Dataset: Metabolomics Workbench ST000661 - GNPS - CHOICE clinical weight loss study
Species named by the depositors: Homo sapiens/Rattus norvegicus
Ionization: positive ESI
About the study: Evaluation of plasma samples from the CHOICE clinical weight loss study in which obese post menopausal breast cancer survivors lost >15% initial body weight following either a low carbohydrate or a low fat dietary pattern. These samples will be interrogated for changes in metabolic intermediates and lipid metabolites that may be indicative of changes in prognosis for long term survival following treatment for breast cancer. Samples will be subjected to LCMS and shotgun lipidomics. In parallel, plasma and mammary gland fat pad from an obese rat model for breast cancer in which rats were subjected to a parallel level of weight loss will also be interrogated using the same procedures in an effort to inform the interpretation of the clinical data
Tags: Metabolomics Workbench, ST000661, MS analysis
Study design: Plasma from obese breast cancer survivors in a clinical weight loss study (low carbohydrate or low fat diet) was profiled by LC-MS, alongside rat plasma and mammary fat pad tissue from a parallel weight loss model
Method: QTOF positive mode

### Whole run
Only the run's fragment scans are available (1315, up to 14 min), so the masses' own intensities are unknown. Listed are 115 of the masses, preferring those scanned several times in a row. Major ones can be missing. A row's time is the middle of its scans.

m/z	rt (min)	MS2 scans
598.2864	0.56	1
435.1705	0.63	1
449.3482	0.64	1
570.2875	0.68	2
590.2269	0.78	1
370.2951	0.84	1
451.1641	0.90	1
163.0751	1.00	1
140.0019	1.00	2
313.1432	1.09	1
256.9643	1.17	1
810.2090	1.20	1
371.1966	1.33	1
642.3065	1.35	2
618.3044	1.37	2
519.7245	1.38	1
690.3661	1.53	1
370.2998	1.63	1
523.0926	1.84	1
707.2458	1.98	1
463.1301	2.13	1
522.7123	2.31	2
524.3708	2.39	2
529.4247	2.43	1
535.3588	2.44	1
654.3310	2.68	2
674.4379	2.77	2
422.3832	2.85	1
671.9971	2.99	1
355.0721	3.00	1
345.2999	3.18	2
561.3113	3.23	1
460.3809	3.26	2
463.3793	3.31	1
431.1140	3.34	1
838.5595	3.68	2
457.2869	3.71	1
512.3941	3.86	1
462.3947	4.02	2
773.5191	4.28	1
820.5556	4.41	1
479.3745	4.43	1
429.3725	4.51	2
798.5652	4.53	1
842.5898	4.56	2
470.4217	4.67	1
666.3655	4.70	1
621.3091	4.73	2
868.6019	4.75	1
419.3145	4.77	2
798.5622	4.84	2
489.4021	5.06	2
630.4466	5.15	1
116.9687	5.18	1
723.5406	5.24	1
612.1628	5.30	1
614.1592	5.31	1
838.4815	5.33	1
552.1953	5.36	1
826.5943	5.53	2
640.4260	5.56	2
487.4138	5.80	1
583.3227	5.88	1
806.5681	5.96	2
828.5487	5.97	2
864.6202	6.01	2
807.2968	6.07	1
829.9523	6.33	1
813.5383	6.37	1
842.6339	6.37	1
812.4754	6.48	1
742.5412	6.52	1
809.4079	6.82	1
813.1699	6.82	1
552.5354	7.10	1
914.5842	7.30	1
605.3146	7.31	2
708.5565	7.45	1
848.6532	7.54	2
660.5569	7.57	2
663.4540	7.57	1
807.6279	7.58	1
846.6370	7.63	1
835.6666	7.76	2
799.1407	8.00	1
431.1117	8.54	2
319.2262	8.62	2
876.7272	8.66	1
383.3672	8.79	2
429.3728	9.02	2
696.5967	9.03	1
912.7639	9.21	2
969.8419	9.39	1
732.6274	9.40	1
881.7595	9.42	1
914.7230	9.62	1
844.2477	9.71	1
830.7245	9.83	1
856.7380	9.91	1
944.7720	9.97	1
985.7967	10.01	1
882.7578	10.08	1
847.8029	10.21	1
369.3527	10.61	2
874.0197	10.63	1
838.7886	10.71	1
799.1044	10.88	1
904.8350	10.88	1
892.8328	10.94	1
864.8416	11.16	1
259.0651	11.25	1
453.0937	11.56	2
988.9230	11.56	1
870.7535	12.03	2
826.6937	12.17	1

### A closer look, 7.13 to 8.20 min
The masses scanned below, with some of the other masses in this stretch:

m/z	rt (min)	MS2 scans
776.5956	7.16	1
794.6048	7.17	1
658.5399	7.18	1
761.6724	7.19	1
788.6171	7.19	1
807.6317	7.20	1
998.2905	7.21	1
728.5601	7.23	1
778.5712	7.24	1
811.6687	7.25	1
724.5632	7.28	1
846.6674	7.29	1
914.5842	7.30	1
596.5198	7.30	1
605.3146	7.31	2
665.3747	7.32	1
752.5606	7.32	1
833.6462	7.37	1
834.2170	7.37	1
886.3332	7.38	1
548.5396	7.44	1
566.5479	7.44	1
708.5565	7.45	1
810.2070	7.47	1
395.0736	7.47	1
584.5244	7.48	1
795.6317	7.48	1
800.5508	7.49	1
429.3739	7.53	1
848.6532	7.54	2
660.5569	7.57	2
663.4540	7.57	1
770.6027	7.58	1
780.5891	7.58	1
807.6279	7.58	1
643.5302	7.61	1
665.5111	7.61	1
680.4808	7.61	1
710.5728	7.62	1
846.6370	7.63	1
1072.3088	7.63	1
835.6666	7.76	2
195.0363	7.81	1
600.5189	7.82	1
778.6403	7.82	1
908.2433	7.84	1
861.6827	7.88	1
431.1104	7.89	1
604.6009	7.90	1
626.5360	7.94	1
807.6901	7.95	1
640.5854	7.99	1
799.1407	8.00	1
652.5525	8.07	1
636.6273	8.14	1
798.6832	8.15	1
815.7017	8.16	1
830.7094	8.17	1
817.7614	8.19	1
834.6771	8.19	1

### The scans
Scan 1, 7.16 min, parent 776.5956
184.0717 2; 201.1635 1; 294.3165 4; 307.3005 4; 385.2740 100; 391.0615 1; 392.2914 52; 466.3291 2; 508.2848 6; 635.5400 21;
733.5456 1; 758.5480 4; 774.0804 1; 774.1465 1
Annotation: Best ion formula, uncertain: C46H83NO6P+. This ion alone may not settle the call. Estimated probability 0.74.
Peaks:
- 294.3165 C20H40N+
- 392.2914 C20H43NO4P+
- 508.2848 C27H43NO6P+

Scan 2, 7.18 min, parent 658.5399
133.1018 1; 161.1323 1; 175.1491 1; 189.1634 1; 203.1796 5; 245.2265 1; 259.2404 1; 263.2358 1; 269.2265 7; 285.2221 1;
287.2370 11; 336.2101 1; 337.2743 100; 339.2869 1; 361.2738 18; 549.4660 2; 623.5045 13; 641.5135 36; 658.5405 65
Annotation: diacylglycerol; DG 18:2_20:4; C41H68O5; [M+NH4]+.
Peaks:
- 203.1796 C15H23+
- 269.2265 C20H29+
- 287.2370 C20H31O+
- 337.2743 C21H37O3+
- 361.2738 C23H37O3+
- 623.5045 C41H67O4+ (H2O + NH3 lost)
- 641.5135 C41H69O5+ (NH3 lost)
- 658.5405 C41H72NO5+ (precursor)

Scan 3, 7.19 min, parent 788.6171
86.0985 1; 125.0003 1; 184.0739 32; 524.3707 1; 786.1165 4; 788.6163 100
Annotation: Fragments are those of a phosphatidylcholine. Mass fits PC 36:1, C44H86NO8P, as [M+H]+. Only the total of carbons and double bonds is known.
Peaks:
- 125.0003 C2H6O4P+
- 184.0739 C5H15NO4P+
- 788.6163 C44H87NO8P+ (precursor)

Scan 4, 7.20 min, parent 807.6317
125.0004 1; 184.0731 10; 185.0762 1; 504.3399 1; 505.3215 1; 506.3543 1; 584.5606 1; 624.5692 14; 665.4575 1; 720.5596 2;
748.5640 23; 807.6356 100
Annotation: Lipid SM 40:2;O2 (C45H89N2O6P, [M+Na]+); chains and positions are not fixed. Estimated probability 0.98.
Peaks:
- 504.3399 C24H52NNaO6P+
- 748.5640 C42H80NNaO6P+ (C3H9N lost)
- 807.6356 C45H89N2NaO6P+ (precursor)

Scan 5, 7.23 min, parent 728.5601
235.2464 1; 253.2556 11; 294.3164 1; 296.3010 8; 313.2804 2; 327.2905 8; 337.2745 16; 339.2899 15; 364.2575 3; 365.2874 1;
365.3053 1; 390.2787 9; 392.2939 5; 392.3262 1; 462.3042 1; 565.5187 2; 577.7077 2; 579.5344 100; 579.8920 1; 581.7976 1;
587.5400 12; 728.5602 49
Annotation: The ion is C41H79NO7P+. Estimated probability 0.99. Class: Glycerophospholipids.
Peaks:
- 327.2905 C20H39O3+
- 337.2745 C21H37O3+
- 339.2899 C21H39O3+
- 579.5344 C37H71O4+
- 587.5400 C39H71O3+
- 728.5602 C41H79NO7P+ (precursor)

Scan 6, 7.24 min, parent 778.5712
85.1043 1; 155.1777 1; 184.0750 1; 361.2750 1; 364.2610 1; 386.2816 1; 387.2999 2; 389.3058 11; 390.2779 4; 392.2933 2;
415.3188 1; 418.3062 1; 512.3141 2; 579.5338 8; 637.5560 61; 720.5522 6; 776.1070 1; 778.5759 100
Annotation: The ion is C45H81NO7P+. Estimated probability 0.99.
Peaks:
- 389.3058 C25H41O3+
- 579.5338 C37H71O4+
- 637.5560 C43H73O3+
- 778.5759 C45H81NO7P+ (precursor)

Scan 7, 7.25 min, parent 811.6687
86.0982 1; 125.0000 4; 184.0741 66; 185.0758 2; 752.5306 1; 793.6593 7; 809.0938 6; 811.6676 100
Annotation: SM 42:3;O2, C47H91N2O6P, [M+H]+; sphingomyelin by its class-specific fragments. Sum composition; the individual chains are not resolved.
Peaks:
- 125.0000 C2H6O4P+
- 184.0741 C5H15NO4P+
- 793.6593 C47H90N2O5P+ (H2O lost)
- 811.6676 C47H92N2O6P+ (precursor)

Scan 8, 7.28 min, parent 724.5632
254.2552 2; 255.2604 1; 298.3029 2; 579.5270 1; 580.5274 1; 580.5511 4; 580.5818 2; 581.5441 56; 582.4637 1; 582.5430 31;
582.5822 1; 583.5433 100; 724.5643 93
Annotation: Precursor loses C2H8NO4P to 583.5433. Candidate ion formulas, none certain: C40H80NNaO6P+, score 0.09. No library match.

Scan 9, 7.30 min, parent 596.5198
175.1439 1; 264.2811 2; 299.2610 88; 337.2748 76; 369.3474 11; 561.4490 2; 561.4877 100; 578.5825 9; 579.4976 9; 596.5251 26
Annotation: The ion is C36H70NO5+. Estimated probability 1.00. Class: Glycerolipids.
Peaks:
- 299.2610 C21H33N+•
- 337.2748 C21H37O3+
- 561.4877 C36H65O4+ (H2O + NH3 lost)
- 579.4976 C36H67O5+ (NH3 lost)
- 596.5251 C36H70NO5+ (precursor)

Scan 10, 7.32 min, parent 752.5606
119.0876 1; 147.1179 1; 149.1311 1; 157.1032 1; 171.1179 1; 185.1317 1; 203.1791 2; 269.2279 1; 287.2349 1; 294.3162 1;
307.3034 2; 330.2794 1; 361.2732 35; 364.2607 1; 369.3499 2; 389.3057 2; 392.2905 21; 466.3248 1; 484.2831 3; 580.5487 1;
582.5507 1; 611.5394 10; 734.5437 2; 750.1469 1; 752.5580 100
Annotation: Lipid PE O-38:5 (C43H78NO7P, [M+H]+); chains and positions are not fixed. Estimated probability 0.99.
Peaks:
- 203.1791 C15H23+
- 361.2732 C23H37O3+
- 369.3499 C27H45+
- 389.3057 C25H41O3+
- 392.2905 C20H43NO4P+
- 484.2831 C25H43NO6P+
- 611.5394 C41H71O3+
- 734.5437 C43H77NO6P+ (H2O lost)
- 752.5580 C43H79NO7P+ (precursor)

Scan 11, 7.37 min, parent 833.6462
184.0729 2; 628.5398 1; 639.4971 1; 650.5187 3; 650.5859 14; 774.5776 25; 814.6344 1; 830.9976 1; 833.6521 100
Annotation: Lipid SM 42:3;O2 (C47H91N2O6P, [M+Na]+); chains and positions are not fixed. Estimated probability 0.99.
Peaks:
- 774.5776 C44H82NNaO6P+ (C3H9N lost)
- 833.6521 C47H91N2NaO6P+ (precursor)

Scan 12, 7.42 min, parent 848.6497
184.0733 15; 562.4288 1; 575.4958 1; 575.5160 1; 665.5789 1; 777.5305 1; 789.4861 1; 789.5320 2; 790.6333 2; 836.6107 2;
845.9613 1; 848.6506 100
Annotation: [M+H]+ of PC O-42:6, C50H90NO7P (rule-based lipid annotation).
Peaks:
- 184.0733 C5H15NO4P+
- 848.6506 C50H91NO7P+ (precursor)

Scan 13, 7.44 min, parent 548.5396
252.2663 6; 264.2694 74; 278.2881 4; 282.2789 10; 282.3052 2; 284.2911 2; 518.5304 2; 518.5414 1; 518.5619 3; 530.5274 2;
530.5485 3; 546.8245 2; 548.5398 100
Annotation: The ion is C36H70NO2+. Estimated probability 1.00. Class: Sphingolipids.
Peaks:
- 264.2694 C18H34N+
- 282.2789 C18H36NO+
- 548.5398 C36H70NO2+ (precursor)

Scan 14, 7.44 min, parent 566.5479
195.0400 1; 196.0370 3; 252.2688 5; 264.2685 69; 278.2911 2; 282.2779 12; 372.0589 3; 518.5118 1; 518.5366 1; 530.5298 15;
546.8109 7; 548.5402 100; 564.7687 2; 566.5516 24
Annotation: Lipid: Cer 18:1;O2/18:0 (C36H71NO3, [M+H]+).
Peaks:
- 252.2688 C17H34N+
- 264.2685 C18H34N+
- 282.2779 C18H36NO+
- 530.5298 C36H68NO+ (2 H2O lost)
- 548.5402 C36H70NO2+ (H2O lost)
- 566.5516 C36H72NO3+ (precursor)

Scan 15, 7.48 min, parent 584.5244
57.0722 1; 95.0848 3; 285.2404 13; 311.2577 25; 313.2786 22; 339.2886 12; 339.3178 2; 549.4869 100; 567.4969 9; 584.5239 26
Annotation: The ion is C35H70NO5+. Estimated probability 1.00.
Peaks:
- 285.2404 C17H33O3+
- 311.2577 C19H35O3+
- 313.2786 C22H35N+•
- 339.2886 C21H39O3+
- 549.4869 C35H65O4+ (H2O + NH3 lost)
- 567.4969 C35H67O5+ (NH3 lost)
- 584.5239 C35H70NO5+ (precursor)

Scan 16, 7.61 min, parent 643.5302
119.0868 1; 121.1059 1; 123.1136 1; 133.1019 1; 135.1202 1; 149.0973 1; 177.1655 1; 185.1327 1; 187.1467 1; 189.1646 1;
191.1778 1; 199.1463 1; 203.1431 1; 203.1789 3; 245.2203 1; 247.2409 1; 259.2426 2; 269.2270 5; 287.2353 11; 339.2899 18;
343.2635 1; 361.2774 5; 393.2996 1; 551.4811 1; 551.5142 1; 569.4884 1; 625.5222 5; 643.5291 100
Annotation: Ion C41H71O5+, likely [M+H]+ of C41H70O5; structure open. Estimated probability 0.97.
Peaks:
- 119.0868 C9H11+
- 133.1019 C10H13+
- 185.1327 C14H17+
- 189.1646 C14H21+
- 203.1431 C14H19O+
- 203.1789 C15H23+
- 247.2409 C18H31+
- 259.2426 C19H31+
- 269.2270 C20H29+
- 287.2353 C20H31O+
- 339.2899 C21H39O3+
- 393.2996 C24H41O4+
- 551.4811 C38H63O2+ (C3H8O3 lost)
- 625.5222 C41H69O4+ (H2O lost)
- 643.5291 C41H71O5+ (precursor)

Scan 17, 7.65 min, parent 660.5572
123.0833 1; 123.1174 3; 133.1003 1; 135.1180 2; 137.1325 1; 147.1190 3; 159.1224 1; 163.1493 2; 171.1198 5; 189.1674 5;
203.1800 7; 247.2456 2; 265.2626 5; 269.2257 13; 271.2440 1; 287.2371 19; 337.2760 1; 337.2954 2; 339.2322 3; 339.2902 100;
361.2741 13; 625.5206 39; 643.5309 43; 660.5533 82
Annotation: Comes out with scan 16, and the two masses fit one molecule, C41H70O5, as [M+H]+ there and [M+NH4]+ here. DG 18:1_20:4, C41H70O5, [M+NH4]+; diacylglycerol by its class-specific fragments.
Peaks:
- 203.1800 C15H23+
- 269.2257 C20H29+
- 287.2371 C20H31O+
- 339.2902 C21H39O3+
- 361.2741 C23H37O3+
- 625.5206 C41H69O4+ (H2O + NH3 lost)
- 643.5309 C41H71O5+ (NH3 lost)
- 660.5533 C41H74NO5+ (precursor)

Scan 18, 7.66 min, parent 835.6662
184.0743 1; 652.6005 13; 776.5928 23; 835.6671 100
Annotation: Lipid SM 42:2;O2 (C47H93N2O6P, [M+Na]+); chains and positions are not fixed. Estimated probability 0.95.
Peaks:
- 776.5928 C44H84NNaO6P+ (C3H9N lost)
- 835.6671 C47H93N2NaO6P+ (precursor)

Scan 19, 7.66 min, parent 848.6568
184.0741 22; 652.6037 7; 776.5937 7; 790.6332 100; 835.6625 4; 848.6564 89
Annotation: Best ion formula, uncertain: C50H91NO7P+. A better scan would help confirm this.

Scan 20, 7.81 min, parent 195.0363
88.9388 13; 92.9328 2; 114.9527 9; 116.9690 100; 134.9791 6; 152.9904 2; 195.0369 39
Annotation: Likely inorganic or metal-containing ion. Estimated probability 0.80.

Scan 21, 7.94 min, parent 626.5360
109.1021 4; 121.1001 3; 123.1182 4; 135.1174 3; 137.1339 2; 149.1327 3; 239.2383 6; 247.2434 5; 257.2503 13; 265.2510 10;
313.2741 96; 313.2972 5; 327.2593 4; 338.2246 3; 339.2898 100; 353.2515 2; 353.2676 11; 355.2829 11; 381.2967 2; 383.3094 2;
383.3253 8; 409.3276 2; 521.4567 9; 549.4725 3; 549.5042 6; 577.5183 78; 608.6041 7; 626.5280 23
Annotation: Ion C37H72NO6+, likely [M+NH4]+ of C37H68O6; structure open. Estimated probability 0.90.
Peaks:
- 239.2383 C16H31O+
- 247.2434 C18H31+
- 265.2510 C18H33O+
- 313.2741 C19H37O3+
- 339.2898 C21H39O3+
- 353.2676 C21H37O4+
- 355.2829 C21H39O4+
- 521.4567 C33H61O4+

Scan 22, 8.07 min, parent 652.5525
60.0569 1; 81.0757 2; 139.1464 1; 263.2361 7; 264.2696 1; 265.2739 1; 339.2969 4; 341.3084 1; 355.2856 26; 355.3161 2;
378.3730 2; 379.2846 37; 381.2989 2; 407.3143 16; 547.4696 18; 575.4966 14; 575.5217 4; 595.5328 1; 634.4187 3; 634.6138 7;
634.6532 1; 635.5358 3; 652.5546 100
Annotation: Best ion formula, uncertain: C39H74NO6+.
Peaks:
- 263.2361 C18H31O+
- 264.2696 C18H34N+
- 355.2856 C21H39O4+
- 378.3730 C25H48NO+
- 379.2846 C23H39O4+
- 381.2989 C23H41O4+
- 407.3143 C25H43O4+
- 547.4696 C35H63O4+
- 575.5217 C34H71O6+ (C5H3N lost)
- 652.5546 C39H74NO6+ (precursor)

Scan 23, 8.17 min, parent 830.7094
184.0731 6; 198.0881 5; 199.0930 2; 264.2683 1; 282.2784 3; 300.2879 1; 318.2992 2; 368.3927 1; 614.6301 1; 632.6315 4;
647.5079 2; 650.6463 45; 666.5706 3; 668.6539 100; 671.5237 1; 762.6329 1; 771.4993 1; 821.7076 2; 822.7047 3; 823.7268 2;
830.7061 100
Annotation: Ion C48H96NO9+, likely [M+H]+ of C48H95NO9; structure open. Estimated probability 0.93. Class: Sphingolipids.
Peaks:
- 632.6315 C42H82NO2+
- 650.6463 C42H84NO3+
- 668.6539 C42H86NO4+
- 830.7061 C48H96NO9+ (precursor)

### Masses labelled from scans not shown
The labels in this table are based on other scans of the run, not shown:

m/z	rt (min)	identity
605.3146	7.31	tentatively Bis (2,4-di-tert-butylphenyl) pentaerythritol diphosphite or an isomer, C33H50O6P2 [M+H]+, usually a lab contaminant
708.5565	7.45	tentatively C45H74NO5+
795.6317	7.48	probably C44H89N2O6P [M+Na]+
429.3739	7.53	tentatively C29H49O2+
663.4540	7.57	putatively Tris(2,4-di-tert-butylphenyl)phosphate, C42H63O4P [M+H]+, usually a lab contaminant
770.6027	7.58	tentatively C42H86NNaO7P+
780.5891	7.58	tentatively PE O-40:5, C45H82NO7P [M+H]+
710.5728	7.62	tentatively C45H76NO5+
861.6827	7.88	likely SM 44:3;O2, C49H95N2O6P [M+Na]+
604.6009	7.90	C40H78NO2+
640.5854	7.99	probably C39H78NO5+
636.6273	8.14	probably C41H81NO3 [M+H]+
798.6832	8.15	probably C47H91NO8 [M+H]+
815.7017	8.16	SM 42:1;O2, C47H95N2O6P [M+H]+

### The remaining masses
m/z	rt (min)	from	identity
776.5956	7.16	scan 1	tentatively C46H83NO6P+
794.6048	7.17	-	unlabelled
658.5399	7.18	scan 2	DG 18:2_20:4, C41H68O5 [M+NH4]+
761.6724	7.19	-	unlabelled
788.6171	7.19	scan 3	PC 36:1, C44H86NO8P [M+H]+
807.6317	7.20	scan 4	SM 40:2;O2, C45H89N2O6P [M+Na]+
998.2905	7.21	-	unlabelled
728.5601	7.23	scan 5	C41H79NO7P+
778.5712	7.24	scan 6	C45H81NO7P+
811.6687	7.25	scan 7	SM 42:3;O2, C47H91N2O6P [M+H]+
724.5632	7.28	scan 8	unlabelled
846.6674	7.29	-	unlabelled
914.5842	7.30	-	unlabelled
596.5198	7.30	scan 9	C36H70NO5+
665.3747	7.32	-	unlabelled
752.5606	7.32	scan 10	PE O-38:5, C43H78NO7P [M+H]+
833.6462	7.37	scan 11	SM 42:3;O2, C47H91N2O6P [M+Na]+
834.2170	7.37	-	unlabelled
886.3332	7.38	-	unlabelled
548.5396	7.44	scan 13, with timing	probably [M+H-H2O]+ of the molecule that gives 566.5479 (Cer 18:1;O2/18:0)
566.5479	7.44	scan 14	Cer 18:1;O2/18:0, C36H71NO3 [M+H]+
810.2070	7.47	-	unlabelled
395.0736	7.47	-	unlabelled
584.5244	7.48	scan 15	C35H70NO5+
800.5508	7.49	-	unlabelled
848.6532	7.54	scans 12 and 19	PC O-42:6, C50H90NO7P [M+H]+
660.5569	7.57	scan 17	DG 18:1_20:4, C41H70O5 [M+NH4]+
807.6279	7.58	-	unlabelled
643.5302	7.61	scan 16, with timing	probably [M+H]+ of the molecule that gives 660.5569 (DG 18:1_20:4)
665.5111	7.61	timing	probably [M+Na]+ of the molecule that gives 660.5569 (DG 18:1_20:4)
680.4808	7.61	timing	probably [M+NH4]+ of the molecule that gives 663.4540 (putatively Tris(2,4-di-tert-butylphenyl)phosphate), usually a lab contaminant
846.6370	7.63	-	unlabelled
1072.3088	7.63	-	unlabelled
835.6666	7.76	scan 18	SM 42:2;O2, C47H93N2O6P [M+Na]+
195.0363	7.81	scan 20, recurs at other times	probably an inorganic or metal-containing ion (perhaps background, or a peak's tail)
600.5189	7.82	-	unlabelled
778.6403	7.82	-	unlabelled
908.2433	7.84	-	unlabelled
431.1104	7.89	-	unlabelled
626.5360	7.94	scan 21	probably C37H68O6 [M+NH4]+
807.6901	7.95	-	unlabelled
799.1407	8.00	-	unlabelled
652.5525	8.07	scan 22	tentatively C39H74NO6+
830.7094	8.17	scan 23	probably C48H95NO9 [M+H]+
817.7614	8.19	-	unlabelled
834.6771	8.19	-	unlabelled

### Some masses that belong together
- At 7.44 min, 2 masses probably come from one molecule, Cer 18:1;O2/18:0 (C36H71NO3): 566.5479 [M+H]+ and 548.5396 [M+H-H2O]+.
- At 7.57 min, 3 masses probably come from one molecule, DG 18:1_20:4 (C41H70O5): 660.5569 [M+NH4]+, 643.5302 [M+H]+ and 665.5111 [M+Na]+.
- At 7.57 min, 2 masses probably come from one molecule, putatively Tris(2,4-di-tert-butylphenyl)phosphate (C42H63O4P), usually a lab contaminant: 663.4540 [M+H]+ and 680.4808 [M+NH4]+.